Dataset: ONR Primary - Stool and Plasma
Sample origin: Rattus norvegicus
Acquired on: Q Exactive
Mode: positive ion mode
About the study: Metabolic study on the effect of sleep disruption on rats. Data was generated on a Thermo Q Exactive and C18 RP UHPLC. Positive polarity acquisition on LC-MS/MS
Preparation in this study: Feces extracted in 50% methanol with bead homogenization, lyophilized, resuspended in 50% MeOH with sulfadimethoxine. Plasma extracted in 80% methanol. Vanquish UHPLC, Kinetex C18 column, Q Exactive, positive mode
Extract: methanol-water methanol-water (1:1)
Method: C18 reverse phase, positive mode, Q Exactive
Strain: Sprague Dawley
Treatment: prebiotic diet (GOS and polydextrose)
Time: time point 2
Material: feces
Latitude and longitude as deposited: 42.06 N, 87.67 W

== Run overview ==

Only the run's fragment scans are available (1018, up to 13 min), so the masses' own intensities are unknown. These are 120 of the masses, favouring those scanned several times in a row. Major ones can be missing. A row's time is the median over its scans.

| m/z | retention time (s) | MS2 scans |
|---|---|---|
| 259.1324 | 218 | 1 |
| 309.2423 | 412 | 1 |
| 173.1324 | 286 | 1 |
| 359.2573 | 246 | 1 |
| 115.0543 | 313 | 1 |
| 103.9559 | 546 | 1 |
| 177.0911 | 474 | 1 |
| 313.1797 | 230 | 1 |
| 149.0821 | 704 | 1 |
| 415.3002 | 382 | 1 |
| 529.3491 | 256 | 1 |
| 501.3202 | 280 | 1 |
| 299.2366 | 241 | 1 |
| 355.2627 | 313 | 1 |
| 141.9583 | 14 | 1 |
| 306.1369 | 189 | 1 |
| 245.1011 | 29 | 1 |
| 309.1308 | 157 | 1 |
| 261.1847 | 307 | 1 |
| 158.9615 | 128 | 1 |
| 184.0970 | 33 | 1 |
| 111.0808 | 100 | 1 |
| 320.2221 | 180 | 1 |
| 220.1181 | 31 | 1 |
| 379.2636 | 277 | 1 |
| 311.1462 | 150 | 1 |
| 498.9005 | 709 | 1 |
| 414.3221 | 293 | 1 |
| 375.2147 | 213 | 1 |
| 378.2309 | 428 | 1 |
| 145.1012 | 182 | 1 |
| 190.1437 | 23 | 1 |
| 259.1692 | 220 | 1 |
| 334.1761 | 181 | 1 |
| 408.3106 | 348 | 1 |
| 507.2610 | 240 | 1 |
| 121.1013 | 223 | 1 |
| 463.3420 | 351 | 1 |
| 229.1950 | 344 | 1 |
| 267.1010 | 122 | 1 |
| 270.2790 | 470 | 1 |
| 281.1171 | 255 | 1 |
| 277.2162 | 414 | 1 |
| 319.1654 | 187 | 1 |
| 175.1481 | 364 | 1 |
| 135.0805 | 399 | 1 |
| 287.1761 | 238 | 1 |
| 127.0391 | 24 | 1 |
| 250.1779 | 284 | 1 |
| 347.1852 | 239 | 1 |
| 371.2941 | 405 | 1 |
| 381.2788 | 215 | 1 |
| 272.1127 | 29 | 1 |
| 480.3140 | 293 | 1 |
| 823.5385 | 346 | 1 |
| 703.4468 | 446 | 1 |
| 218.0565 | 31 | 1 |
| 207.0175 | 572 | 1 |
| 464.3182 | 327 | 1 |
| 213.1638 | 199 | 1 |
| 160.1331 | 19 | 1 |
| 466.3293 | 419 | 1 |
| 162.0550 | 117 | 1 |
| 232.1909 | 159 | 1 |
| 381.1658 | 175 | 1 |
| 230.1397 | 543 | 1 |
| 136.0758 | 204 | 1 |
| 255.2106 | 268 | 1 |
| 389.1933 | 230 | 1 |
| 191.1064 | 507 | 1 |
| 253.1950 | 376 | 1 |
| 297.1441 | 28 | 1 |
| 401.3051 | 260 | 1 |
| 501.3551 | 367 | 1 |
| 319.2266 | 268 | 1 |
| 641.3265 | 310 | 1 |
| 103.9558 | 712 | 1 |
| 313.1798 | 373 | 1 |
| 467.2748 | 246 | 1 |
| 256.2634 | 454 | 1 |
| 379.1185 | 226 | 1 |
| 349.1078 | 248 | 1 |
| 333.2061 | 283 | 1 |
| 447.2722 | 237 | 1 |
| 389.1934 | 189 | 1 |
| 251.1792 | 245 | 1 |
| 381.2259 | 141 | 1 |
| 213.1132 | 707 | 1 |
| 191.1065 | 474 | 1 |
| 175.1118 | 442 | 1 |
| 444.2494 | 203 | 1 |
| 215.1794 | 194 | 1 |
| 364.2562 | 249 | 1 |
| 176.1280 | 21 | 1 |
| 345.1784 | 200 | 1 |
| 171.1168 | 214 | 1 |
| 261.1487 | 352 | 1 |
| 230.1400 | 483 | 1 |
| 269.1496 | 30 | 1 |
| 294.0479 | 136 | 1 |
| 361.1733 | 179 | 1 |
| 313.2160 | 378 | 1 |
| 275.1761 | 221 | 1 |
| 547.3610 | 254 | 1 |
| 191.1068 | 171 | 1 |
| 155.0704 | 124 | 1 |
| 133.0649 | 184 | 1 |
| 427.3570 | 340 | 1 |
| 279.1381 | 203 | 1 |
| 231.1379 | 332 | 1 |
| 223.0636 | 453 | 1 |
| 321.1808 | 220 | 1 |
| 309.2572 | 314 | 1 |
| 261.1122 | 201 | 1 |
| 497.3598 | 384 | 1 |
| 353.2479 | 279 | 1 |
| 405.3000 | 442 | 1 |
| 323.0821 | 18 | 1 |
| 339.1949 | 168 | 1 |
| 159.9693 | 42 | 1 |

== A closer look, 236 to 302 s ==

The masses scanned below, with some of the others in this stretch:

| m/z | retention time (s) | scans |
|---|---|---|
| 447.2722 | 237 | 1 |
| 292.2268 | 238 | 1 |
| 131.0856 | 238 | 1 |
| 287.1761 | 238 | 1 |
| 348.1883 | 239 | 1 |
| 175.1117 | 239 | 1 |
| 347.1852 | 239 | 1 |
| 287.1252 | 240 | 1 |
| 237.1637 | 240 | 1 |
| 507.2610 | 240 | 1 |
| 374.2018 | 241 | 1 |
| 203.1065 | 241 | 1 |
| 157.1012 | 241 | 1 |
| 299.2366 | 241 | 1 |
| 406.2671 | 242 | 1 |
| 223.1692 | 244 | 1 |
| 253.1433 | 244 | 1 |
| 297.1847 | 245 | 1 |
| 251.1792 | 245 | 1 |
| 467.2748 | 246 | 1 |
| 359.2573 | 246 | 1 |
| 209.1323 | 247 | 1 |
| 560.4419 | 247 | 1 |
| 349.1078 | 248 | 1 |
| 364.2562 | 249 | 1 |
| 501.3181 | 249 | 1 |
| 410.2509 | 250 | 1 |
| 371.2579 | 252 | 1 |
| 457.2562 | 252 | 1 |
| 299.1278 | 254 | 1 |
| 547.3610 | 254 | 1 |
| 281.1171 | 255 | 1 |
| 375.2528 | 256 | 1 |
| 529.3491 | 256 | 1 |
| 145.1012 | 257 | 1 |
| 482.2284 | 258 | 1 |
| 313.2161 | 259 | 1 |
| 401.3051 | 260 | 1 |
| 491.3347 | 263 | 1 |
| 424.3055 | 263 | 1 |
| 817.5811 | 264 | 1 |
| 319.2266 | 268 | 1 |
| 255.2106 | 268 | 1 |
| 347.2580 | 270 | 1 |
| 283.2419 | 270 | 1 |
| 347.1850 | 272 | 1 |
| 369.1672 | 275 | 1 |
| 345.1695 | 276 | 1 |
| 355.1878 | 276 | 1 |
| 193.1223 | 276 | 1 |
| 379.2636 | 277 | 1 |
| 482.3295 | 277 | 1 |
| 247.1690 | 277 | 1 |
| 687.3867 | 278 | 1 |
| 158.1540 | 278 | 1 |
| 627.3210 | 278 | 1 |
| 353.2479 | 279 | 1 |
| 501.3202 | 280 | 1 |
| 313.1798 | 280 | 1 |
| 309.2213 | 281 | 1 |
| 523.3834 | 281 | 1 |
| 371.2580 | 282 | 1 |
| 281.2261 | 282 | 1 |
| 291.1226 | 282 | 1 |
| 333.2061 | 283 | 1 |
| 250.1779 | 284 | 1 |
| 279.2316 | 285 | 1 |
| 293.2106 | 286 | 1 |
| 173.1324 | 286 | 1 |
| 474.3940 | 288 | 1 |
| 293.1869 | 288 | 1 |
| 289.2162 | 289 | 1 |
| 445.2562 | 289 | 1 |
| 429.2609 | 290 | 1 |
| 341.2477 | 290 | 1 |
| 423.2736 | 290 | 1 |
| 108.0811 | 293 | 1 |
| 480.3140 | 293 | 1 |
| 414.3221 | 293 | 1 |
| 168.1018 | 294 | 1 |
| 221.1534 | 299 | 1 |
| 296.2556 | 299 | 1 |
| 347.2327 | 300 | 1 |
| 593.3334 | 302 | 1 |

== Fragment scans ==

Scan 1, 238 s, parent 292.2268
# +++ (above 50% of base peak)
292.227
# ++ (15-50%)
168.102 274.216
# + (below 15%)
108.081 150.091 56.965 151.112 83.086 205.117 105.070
The ion is C18H30NO2+.
Peak assignments:
- 83.086 C6H11+
- 105.070 C8H9+
- 108.081 C7H10N+
- 150.091 C9H12NO+
- 151.112 C10H15O+
- 168.102 C9H14NO2+
- 292.227 C18H30NO2+ (precursor)

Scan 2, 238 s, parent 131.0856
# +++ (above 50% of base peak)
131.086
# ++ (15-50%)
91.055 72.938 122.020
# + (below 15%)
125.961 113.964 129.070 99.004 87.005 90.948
Fragments with one fitting formula: 129.070 C10H9+, 91.055 C7H7+.

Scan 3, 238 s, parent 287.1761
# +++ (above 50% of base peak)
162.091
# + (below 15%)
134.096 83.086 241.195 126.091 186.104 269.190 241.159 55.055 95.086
Fragments with one fitting formula: 134.096 C9H12N+, 126.091 C7H12NO+, 83.086 C6H11+. Candidate ion formulas, none certain: C17H23N2O2+ 0.15.

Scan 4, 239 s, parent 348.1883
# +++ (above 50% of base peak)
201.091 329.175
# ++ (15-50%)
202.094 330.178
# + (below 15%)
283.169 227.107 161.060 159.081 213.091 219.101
Ion C20H27O5+, likely [M+H]+ of C20H26O5; structure open. Likely class: Prenol lipids. The selected precursor is its M+1 isotope peak.

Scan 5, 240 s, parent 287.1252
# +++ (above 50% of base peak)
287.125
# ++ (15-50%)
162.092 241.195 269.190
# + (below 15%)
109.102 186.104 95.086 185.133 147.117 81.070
Ion C15H20NaO4+, likely [M+Na]+ of C15H20O4; structure open.
Peak assignments:
- 81.070 C6H9+
- 95.086 C7H11+
- 109.102 C8H13+
- 147.117 C11H15+
- 185.133 C14H17+
- 186.104 C13H14O+•
- 287.125 C15H20NaO4+ (precursor)

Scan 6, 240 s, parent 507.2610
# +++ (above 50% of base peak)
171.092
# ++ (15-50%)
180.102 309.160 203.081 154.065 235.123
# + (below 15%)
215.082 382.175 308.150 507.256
Ion formula probably C28H35N4O5+.
Peak assignments:
- 154.065 C11H8N+
- 171.092 C11H11N2+
- 180.102 C10H14NO2+
- 203.081 C11H11N2O2+
- 215.082 C12H11N2O2+
- 235.123 C16H15N2+
- 308.150 C16H22NO5+
- 309.160 C19H21N2O2+
- 507.256 C28H35N4O5+ (precursor)

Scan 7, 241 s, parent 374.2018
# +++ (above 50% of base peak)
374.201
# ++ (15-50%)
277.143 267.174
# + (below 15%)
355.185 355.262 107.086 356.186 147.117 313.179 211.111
Ion formula probably C20H30NaO5+. The selected precursor is its M+1 isotope peak.

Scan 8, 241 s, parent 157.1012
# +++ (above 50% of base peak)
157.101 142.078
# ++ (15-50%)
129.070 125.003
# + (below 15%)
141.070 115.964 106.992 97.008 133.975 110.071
The ion is C12H13+. This scan alone may not settle the call.
Peak assignments:
- 129.070 C10H9+
- 141.070 C11H9+
- 142.078 C11H10+•
- 157.101 C12H13+ (precursor)

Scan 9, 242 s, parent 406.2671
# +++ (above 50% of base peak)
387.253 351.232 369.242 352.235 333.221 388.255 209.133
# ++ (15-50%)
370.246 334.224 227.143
Ion C24H37O5+, likely [M+H]+ of C24H36O5; structure open. Likely class: Steroids and steroid derivatives. The selected precursor is its M+1 isotope peak.

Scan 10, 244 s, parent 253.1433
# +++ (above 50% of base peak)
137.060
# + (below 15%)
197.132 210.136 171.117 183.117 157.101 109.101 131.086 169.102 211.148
Ion C14H21O4+, likely [M+H]+ of C14H20O4; structure open.
Possible structures for C14H20O4 [M+H]+ (probability):
- 7-(3-hydroxy-5-methoxyphenyl)heptanoic acid, COc1cc(O)cc(CCCCCCC(=O)O)c1, p=7%
- COc1cc(CCCCCCC(=O)O)ccc1O (in silico), p=6%
- none of these, p=87%
Peak assignments:
- 109.101 C8H13+
- 131.086 C10H11+
- 137.060 C8H9O2+
- 157.101 C12H13+
- 169.102 C13H13+
- 171.117 C13H15+

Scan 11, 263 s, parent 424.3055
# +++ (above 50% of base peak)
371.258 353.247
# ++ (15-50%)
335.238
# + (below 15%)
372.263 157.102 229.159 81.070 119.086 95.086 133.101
Ion C24H42NO5+, likely [M+NH4]+ of C24H38O5; structure open. Likely class: Steroids and steroid derivatives.
Possible structures for C24H38O5 [M+NH4]+ (probability):
- 3-alpha-7-beta-12-keto, CC(CCC(=O)O)C1CCC2C3C(O)CC4CC(O)CCC4(C)C3CC(=O)C12C, p=18%
- 6alpha,7alpha-Dihydroxy-3-oxo-5beta-cholan-24-oic Acid, CC(CCC(=O)O)C1CCC2C3C(O)C(O)C4CC(=O)CCC4(C)C3CCC12C, p=8%
- 6beta,12alpha-Dihydroxy-3-oxo-5beta-cholan-24-oic Acid, CC(CCC(=O)O)C1CCC2C3CC(O)C4CC(=O)CCC4(C)C3CC(O)C12C, p=7%
- CC(CCC(=O)O)C1CCC2C3C(CCC12C)C1(C)CCC(O)CC1(O)C3C=O, p=4%
- none of these, p=63%
Peak assignments:
- 81.070 C6H9+
- 95.086 C7H11+
- 119.086 C9H11+
- 133.101 C10H13+
- 157.102 C12H13+
- 229.159 C16H21O+
- 335.238 C24H31O+
- 353.247 C24H33O2+
- 371.258 C24H35O3+

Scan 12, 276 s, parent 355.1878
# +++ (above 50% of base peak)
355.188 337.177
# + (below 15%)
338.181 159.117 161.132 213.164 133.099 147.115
Ion C20H28NaO4+, likely [M+Na]+ of C20H28O4; structure open.
Peak assignments:
- 159.117 C12H15+
- 161.132 C12H17+
- 213.164 C16H21+
- 337.177 C20H26NaO3+
- 355.188 C20H28NaO4+ (precursor)

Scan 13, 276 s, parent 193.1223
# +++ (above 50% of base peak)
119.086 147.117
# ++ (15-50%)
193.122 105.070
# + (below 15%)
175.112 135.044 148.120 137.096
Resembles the [M+H-H2O]+ spectrum of Methyl jasmonate (CCC=CCC1C(=O)CCC1CC(=O)OC, m/z 207.1380); the precursor differs by -CH2. That gives C12H17O2+. The formula is firmer than the structure.
Peak assignments:
- 105.070 C8H9+
- 119.086 C9H11+
- 147.117 C11H15+
- 175.112 C12H15O+
- 193.122 C12H17O2+ (precursor)

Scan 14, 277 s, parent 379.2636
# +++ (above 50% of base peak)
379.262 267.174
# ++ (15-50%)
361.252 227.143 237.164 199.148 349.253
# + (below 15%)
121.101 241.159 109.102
The ion is best explained as C26H35O2+.
Peak assignments:
- 109.102 C8H13+
- 121.101 C9H13+
- 199.148 C15H19+
- 227.143 C16H19O+
- 237.164 C18H21+
- 241.159 C17H21O+
- 267.174 C19H23O+
- 349.253 C25H33O+
- 361.252 C26H33O+
- 379.262 C26H35O2+ (precursor)

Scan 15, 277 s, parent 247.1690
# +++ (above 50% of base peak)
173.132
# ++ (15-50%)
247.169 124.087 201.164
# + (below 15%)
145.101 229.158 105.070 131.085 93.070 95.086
The ion is C16H23O2+.
Peak assignments:
- 93.070 C7H9+
- 95.086 C7H11+
- 105.070 C8H9+
- 131.085 C10H11+
- 145.101 C11H13+
- 173.132 C13H17+
- 201.164 C15H21+
- 229.158 C16H21O+
- 247.169 C16H23O2+ (precursor)

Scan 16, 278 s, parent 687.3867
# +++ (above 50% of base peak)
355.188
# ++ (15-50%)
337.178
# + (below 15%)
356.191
Appears at about the same time as scan 12, and together they fit one molecule, C20H28O4, as [M+Na]+ there and [2M+Na]+ here. That would make the ion C40H56NaO8+.
Peak assignments:
- 337.178 C20H26NaO3+
- 355.188 C20H28NaO4+

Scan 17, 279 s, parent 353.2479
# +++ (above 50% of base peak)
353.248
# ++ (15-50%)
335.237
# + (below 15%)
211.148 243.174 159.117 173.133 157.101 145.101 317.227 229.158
The ion is C24H33O2+. Possibly formed in the source.
Peak assignments:
- 145.101 C11H13+
- 157.101 C12H13+
- 159.117 C12H15+
- 173.133 C13H17+
- 211.148 C16H19+
- 229.158 C16H21O+
- 243.174 C17H23O+
- 317.227 C24H29+
- 335.237 C24H31O+
- 353.248 C24H33O2+ (precursor)

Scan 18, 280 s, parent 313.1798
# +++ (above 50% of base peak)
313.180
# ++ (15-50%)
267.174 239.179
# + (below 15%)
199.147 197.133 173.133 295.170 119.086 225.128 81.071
The ion is C20H25O3+.
Peak assignments:
- 81.071 C6H9+
- 119.086 C9H11+
- 173.133 C13H17+
- 197.133 C15H17+
- 225.128 C16H17O+
- 239.179 C18H23+
- 267.174 C19H23O+
- 295.170 C20H23O2+
- 313.180 C20H25O3+ (precursor)

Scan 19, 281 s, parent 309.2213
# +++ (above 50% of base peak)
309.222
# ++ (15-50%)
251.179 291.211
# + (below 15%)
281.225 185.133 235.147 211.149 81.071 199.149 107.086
The ion is C22H29O+.
Peak assignments:
- 81.071 C6H9+
- 107.086 C8H11+
- 185.133 C14H17+
- 199.149 C15H19+
- 211.149 C16H19+
- 251.179 C19H23+
- 291.211 C22H27+
- 309.222 C22H29O+ (precursor)

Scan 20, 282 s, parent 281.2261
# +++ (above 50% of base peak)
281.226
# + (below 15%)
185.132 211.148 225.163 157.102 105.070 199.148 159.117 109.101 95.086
The ion is C21H29+.
Peak assignments:
- 95.086 C7H11+
- 105.070 C8H9+
- 109.101 C8H13+
- 157.102 C12H13+
- 159.117 C12H15+
- 185.132 C14H17+
- 199.148 C15H19+
- 211.148 C16H19+
- 281.226 C21H29+ (precursor)

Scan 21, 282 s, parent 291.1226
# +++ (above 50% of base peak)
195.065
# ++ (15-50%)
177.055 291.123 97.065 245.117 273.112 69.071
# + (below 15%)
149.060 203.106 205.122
Ion C16H19O5+, likely [M+H]+ of C16H18O5; structure open.
Peak assignments:
- 69.071 C5H9+
- 97.065 C6H9O+
- 149.060 C9H9O2+
- 177.055 C10H9O3+
- 195.065 C10H11O4+
- 203.106 C13H15O2+
- 205.122 C13H17O2+
- 245.117 C15H17O3+
- 273.112 C16H17O4+
- 291.123 C16H19O5+ (precursor)

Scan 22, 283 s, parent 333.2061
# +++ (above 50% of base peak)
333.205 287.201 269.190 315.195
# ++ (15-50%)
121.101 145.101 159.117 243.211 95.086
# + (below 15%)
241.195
Ion C20H29O4+, likely [M+H]+ of C20H28O4; structure open.
Peak assignments:
- 95.086 C7H11+
- 121.101 C9H13+
- 145.101 C11H13+
- 159.117 C12H15+
- 243.211 C18H27+
- 269.190 C19H25O+
- 287.201 C19H27O2+
- 315.195 C20H27O3+
- 333.205 C20H29O4+ (precursor)

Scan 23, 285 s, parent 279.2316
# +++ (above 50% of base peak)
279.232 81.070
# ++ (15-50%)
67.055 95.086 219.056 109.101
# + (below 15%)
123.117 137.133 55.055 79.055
The ion is C18H31O2+. Likely class: Fatty Acyls.
Peak assignments:
- 55.055 C4H7+
- 67.055 C5H7+
- 79.055 C6H7+
- 81.070 C6H9+
- 95.086 C7H11+
- 109.101 C8H13+
- 123.117 C9H15+
- 137.133 C10H17+
- 279.232 C18H31O2+ (precursor)

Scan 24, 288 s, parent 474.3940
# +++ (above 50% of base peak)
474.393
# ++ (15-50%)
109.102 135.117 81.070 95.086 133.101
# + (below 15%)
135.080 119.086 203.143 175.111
Ion C30H52NO3+, likely [M+NH4]+ of C30H48O3; structure open. Likely class: Prenol lipids.
Peak assignments:
- 81.070 C6H9+
- 95.086 C7H11+
- 109.102 C8H13+
- 119.086 C9H11+
- 133.101 C10H13+
- 135.080 C9H11O+
- 135.117 C10H15+
- 175.111 C12H15O+
- 203.143 C14H19O+
- 474.393 C30H52NO3+ (precursor)

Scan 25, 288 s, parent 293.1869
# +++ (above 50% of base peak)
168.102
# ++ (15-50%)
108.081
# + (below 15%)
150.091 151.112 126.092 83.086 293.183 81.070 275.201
The ion is C16H25N2O3+.
Peak assignments:
- 81.070 C6H9+
- 83.086 C6H11+
- 108.081 C7H10N+
- 126.092 C7H12NO+
- 150.091 C9H12NO+
- 151.112 C10H15O+
- 168.102 C9H14NO2+
- 293.183 C16H25N2O3+ (precursor)

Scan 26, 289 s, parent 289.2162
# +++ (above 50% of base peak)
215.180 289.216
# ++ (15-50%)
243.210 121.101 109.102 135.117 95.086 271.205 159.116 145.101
The ion is C19H29O2+.
Peak assignments:
- 95.086 C7H11+
- 109.102 C8H13+
- 121.101 C9H13+
- 135.117 C10H15+
- 145.101 C11H13+
- 159.116 C12H15+
- 215.180 C16H23+
- 289.216 C19H29O2+ (precursor)

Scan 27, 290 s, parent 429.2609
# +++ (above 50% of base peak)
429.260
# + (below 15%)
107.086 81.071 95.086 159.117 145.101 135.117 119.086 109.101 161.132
Ion C24H38NaO5+, likely [M+Na]+ of C24H38O5; structure open.
Possible structures for C24H38O5 [M+Na]+ (probability):
- 3-Dehydrocholic acid, CC(CCC(=O)O)C1CCC2C3C(O)CC4CC(=O)CCC4(C)C3CC(O)C12C, p=23%
- 3alpha,6beta,7beta-Trihydroxy-5beta-chol-22-en-24-oic Acid, CC(C=CC(=O)O)C1CCC2C3C(O)C(O)C4CC(O)CCC4(C)C3CCC12C, p=15%
- none of these, p=62%
Peak assignments:
- 81.071 C6H9+
- 95.086 C7H11+
- 107.086 C8H11+
- 109.101 C8H13+
- 119.086 C9H11+
- 135.117 C10H15+
- 145.101 C11H13+
- 159.117 C12H15+
- 161.132 C12H17+
- 429.260 C24H38NaO5+ (precursor)

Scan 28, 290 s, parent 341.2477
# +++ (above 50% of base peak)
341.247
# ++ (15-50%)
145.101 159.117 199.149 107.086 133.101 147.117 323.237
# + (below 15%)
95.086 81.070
The ion is C23H33O2+. Likely class: Steroids and steroid derivatives.
Peak assignments:
- 81.070 C6H9+
- 95.086 C7H11+
- 107.086 C8H11+
- 133.101 C10H13+
- 145.101 C11H13+
- 147.117 C11H15+
- 159.117 C12H15+
- 199.149 C15H19+
- 323.237 C23H31O+
- 341.247 C23H33O2+ (precursor)

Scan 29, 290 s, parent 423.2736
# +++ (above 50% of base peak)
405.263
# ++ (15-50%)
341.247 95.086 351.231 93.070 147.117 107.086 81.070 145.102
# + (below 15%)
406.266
Ion C24H39O6+, likely [M+H]+ of C24H38O6; structure open.
Peak assignments:
- 81.070 C6H9+
- 93.070 C7H9+
- 95.086 C7H11+
- 107.086 C8H11+
- 145.102 C11H13+
- 147.117 C11H15+
- 341.247 C23H33O2+
- 405.263 C24H37O5+

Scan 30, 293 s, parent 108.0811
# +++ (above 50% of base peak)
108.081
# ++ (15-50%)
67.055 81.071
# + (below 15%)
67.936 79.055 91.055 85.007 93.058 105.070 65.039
The ion is C7H10N+.
Peak assignments:
- 65.039 C5H5+
- 67.055 C5H7+
- 79.055 C6H7+
- 81.071 C6H9+
- 91.055 C7H7+
- 93.058 C6H7N+•
- 108.081 C7H10N+ (precursor)

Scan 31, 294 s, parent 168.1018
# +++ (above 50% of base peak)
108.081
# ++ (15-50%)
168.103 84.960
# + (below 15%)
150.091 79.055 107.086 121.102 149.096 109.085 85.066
The ion is C9H14NO2+.
Peak assignments:
- 79.055 C6H7+
- 85.066 C5H9O+
- 107.086 C8H11+
- 108.081 C7H10N+
- 150.091 C9H12NO+
- 168.103 C9H14NO2+ (precursor)

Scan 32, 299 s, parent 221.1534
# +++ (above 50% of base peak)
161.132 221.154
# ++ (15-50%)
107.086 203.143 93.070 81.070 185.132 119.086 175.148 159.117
The ion is C14H21O2+.
Peak assignments:
- 81.070 C6H9+
- 93.070 C7H9+
- 107.086 C8H11+
- 119.086 C9H11+
- 159.117 C12H15+
- 161.132 C12H17+
- 175.148 C13H19+
- 185.132 C14H17+
- 203.143 C14H19O+
- 221.154 C14H21O2+ (precursor)

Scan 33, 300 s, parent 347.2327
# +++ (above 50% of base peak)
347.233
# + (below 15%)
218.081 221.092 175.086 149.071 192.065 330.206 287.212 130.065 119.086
Ion C20H31N2O3+, likely [M+H]+ of C20H30N2O3; structure open.
Peak assignments:
- 119.086 C9H11+
- 130.065 C9H8N+
- 149.071 C8H9N2O+
- 175.086 C10H11N2O+
- 192.065 C10H10NO3+
- 218.081 C12H12NO3+
- 221.092 C11H13N2O3+
- 287.212 C18H27N2O+
- 330.206 C20H28NO3+
- 347.233 C20H31N2O3+ (precursor)

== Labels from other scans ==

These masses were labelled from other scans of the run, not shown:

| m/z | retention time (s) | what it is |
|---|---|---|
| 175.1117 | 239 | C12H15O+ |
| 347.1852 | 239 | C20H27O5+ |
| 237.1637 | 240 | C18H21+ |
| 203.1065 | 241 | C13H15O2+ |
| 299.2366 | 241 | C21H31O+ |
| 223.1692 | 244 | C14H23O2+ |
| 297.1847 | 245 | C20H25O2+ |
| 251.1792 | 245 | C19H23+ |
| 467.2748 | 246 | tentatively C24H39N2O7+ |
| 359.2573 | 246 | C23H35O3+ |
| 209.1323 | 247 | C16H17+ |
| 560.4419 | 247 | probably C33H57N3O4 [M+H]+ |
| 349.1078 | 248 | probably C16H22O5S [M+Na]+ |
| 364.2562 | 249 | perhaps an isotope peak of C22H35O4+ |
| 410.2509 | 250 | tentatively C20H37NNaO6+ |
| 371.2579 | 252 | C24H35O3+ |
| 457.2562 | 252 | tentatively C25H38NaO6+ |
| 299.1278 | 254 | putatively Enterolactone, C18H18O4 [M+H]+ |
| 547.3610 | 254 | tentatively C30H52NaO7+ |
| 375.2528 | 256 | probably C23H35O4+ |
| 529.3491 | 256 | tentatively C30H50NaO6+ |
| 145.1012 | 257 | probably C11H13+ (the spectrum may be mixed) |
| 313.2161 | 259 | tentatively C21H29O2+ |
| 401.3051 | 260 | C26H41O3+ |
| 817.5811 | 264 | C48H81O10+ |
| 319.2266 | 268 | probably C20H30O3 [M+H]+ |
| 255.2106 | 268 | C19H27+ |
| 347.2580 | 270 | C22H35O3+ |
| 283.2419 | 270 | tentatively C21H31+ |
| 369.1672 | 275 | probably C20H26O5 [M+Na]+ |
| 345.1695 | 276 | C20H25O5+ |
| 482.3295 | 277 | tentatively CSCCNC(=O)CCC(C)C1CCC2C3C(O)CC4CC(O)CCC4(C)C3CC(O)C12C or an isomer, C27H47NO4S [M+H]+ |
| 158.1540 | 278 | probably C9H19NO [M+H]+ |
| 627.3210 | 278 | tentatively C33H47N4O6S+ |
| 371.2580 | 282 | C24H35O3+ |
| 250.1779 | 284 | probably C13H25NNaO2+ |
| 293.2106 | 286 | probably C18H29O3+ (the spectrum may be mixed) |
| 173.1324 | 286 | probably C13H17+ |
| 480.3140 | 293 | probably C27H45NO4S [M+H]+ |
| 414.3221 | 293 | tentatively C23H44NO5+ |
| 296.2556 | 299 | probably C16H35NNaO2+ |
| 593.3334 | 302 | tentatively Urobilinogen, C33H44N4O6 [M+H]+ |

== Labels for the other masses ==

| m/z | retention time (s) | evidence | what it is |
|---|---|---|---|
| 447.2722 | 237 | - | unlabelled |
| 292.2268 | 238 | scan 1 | C18H30NO2+ |
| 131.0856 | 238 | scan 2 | unlabelled |
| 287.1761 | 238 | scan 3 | unlabelled |
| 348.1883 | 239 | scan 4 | perhaps an isotope peak of C20H27O5+ |
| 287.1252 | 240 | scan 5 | probably C15H20O4 [M+Na]+ |
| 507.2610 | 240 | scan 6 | tentatively C28H35N4O5+ |
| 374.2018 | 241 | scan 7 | perhaps an isotope peak of C20H30NaO5+ |
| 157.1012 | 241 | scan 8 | probably C12H13+ |
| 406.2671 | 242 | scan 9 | perhaps an isotope peak of C24H37O5+ |
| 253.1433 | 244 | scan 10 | probably C14H20O4 [M+H]+ |
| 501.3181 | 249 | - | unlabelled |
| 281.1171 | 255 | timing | probably [M+H-H2O]+ of the molecule that gives 299.1278 (putatively Enterolactone) |
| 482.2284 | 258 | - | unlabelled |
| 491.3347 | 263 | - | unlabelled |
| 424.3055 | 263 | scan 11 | probably C24H38O5 [M+NH4]+ |
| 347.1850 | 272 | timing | probably [M+H]+ of the molecule that gives 369.1672 (C20H26O5) |
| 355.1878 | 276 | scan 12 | probably C20H28O4 [M+Na]+ |
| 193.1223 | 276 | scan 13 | C12H17O2+ |
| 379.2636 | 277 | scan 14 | C26H35O2+ |
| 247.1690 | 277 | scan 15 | C16H23O2+ |
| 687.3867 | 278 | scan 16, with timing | probably [2M+Na]+ of the molecule that gives 355.1878 (C20H28O4) |
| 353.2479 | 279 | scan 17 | C24H33O2+ |
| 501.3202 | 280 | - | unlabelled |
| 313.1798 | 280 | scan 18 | C20H25O3+ |
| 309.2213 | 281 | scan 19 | C22H29O+ |
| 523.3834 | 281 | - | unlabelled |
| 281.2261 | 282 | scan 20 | C21H29+ |
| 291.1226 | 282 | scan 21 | probably C16H18O5 [M+H]+ |
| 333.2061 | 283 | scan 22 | probably C20H28O4 [M+H]+ |
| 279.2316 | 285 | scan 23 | C18H31O2+ |
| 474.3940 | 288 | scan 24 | probably C30H48O3 [M+NH4]+ |
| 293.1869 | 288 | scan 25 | C16H25N2O3+ |
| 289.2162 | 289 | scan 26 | C19H29O2+ |
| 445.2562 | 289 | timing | probably [M+Na]+ of the molecule that gives 423.2736 (C24H38O6) |
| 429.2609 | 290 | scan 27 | probably C24H38O5 [M+Na]+ |
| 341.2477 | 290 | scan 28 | C23H33O2+ |
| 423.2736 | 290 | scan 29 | probably C24H38O6 [M+H]+ |
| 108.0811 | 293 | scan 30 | C7H10N+ |
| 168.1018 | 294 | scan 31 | C9H14NO2+ |
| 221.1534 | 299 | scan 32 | C14H21O2+ |
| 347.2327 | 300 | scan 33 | probably C20H30N2O3 [M+H]+ |

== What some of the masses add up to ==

- At 254 s, 2 masses probably come from one molecule, putatively Enterolactone (C18H18O4): 299.1278 [M+H]+ and 281.1171 [M+H-H2O]+.
- At 275 s, 2 masses probably come from one molecule, C20H26O5: 369.1672 [M+Na]+ and 347.1850 [M+H]+.
- At 276 s, 2 masses probably come from one molecule, C20H28O4: 355.1878 [M+Na]+ and 687.3867 [2M+Na]+.
- At 290 s, 2 masses probably come from one molecule, C24H38O6: 423.2736 [M+H]+ and 445.2562 [M+Na]+.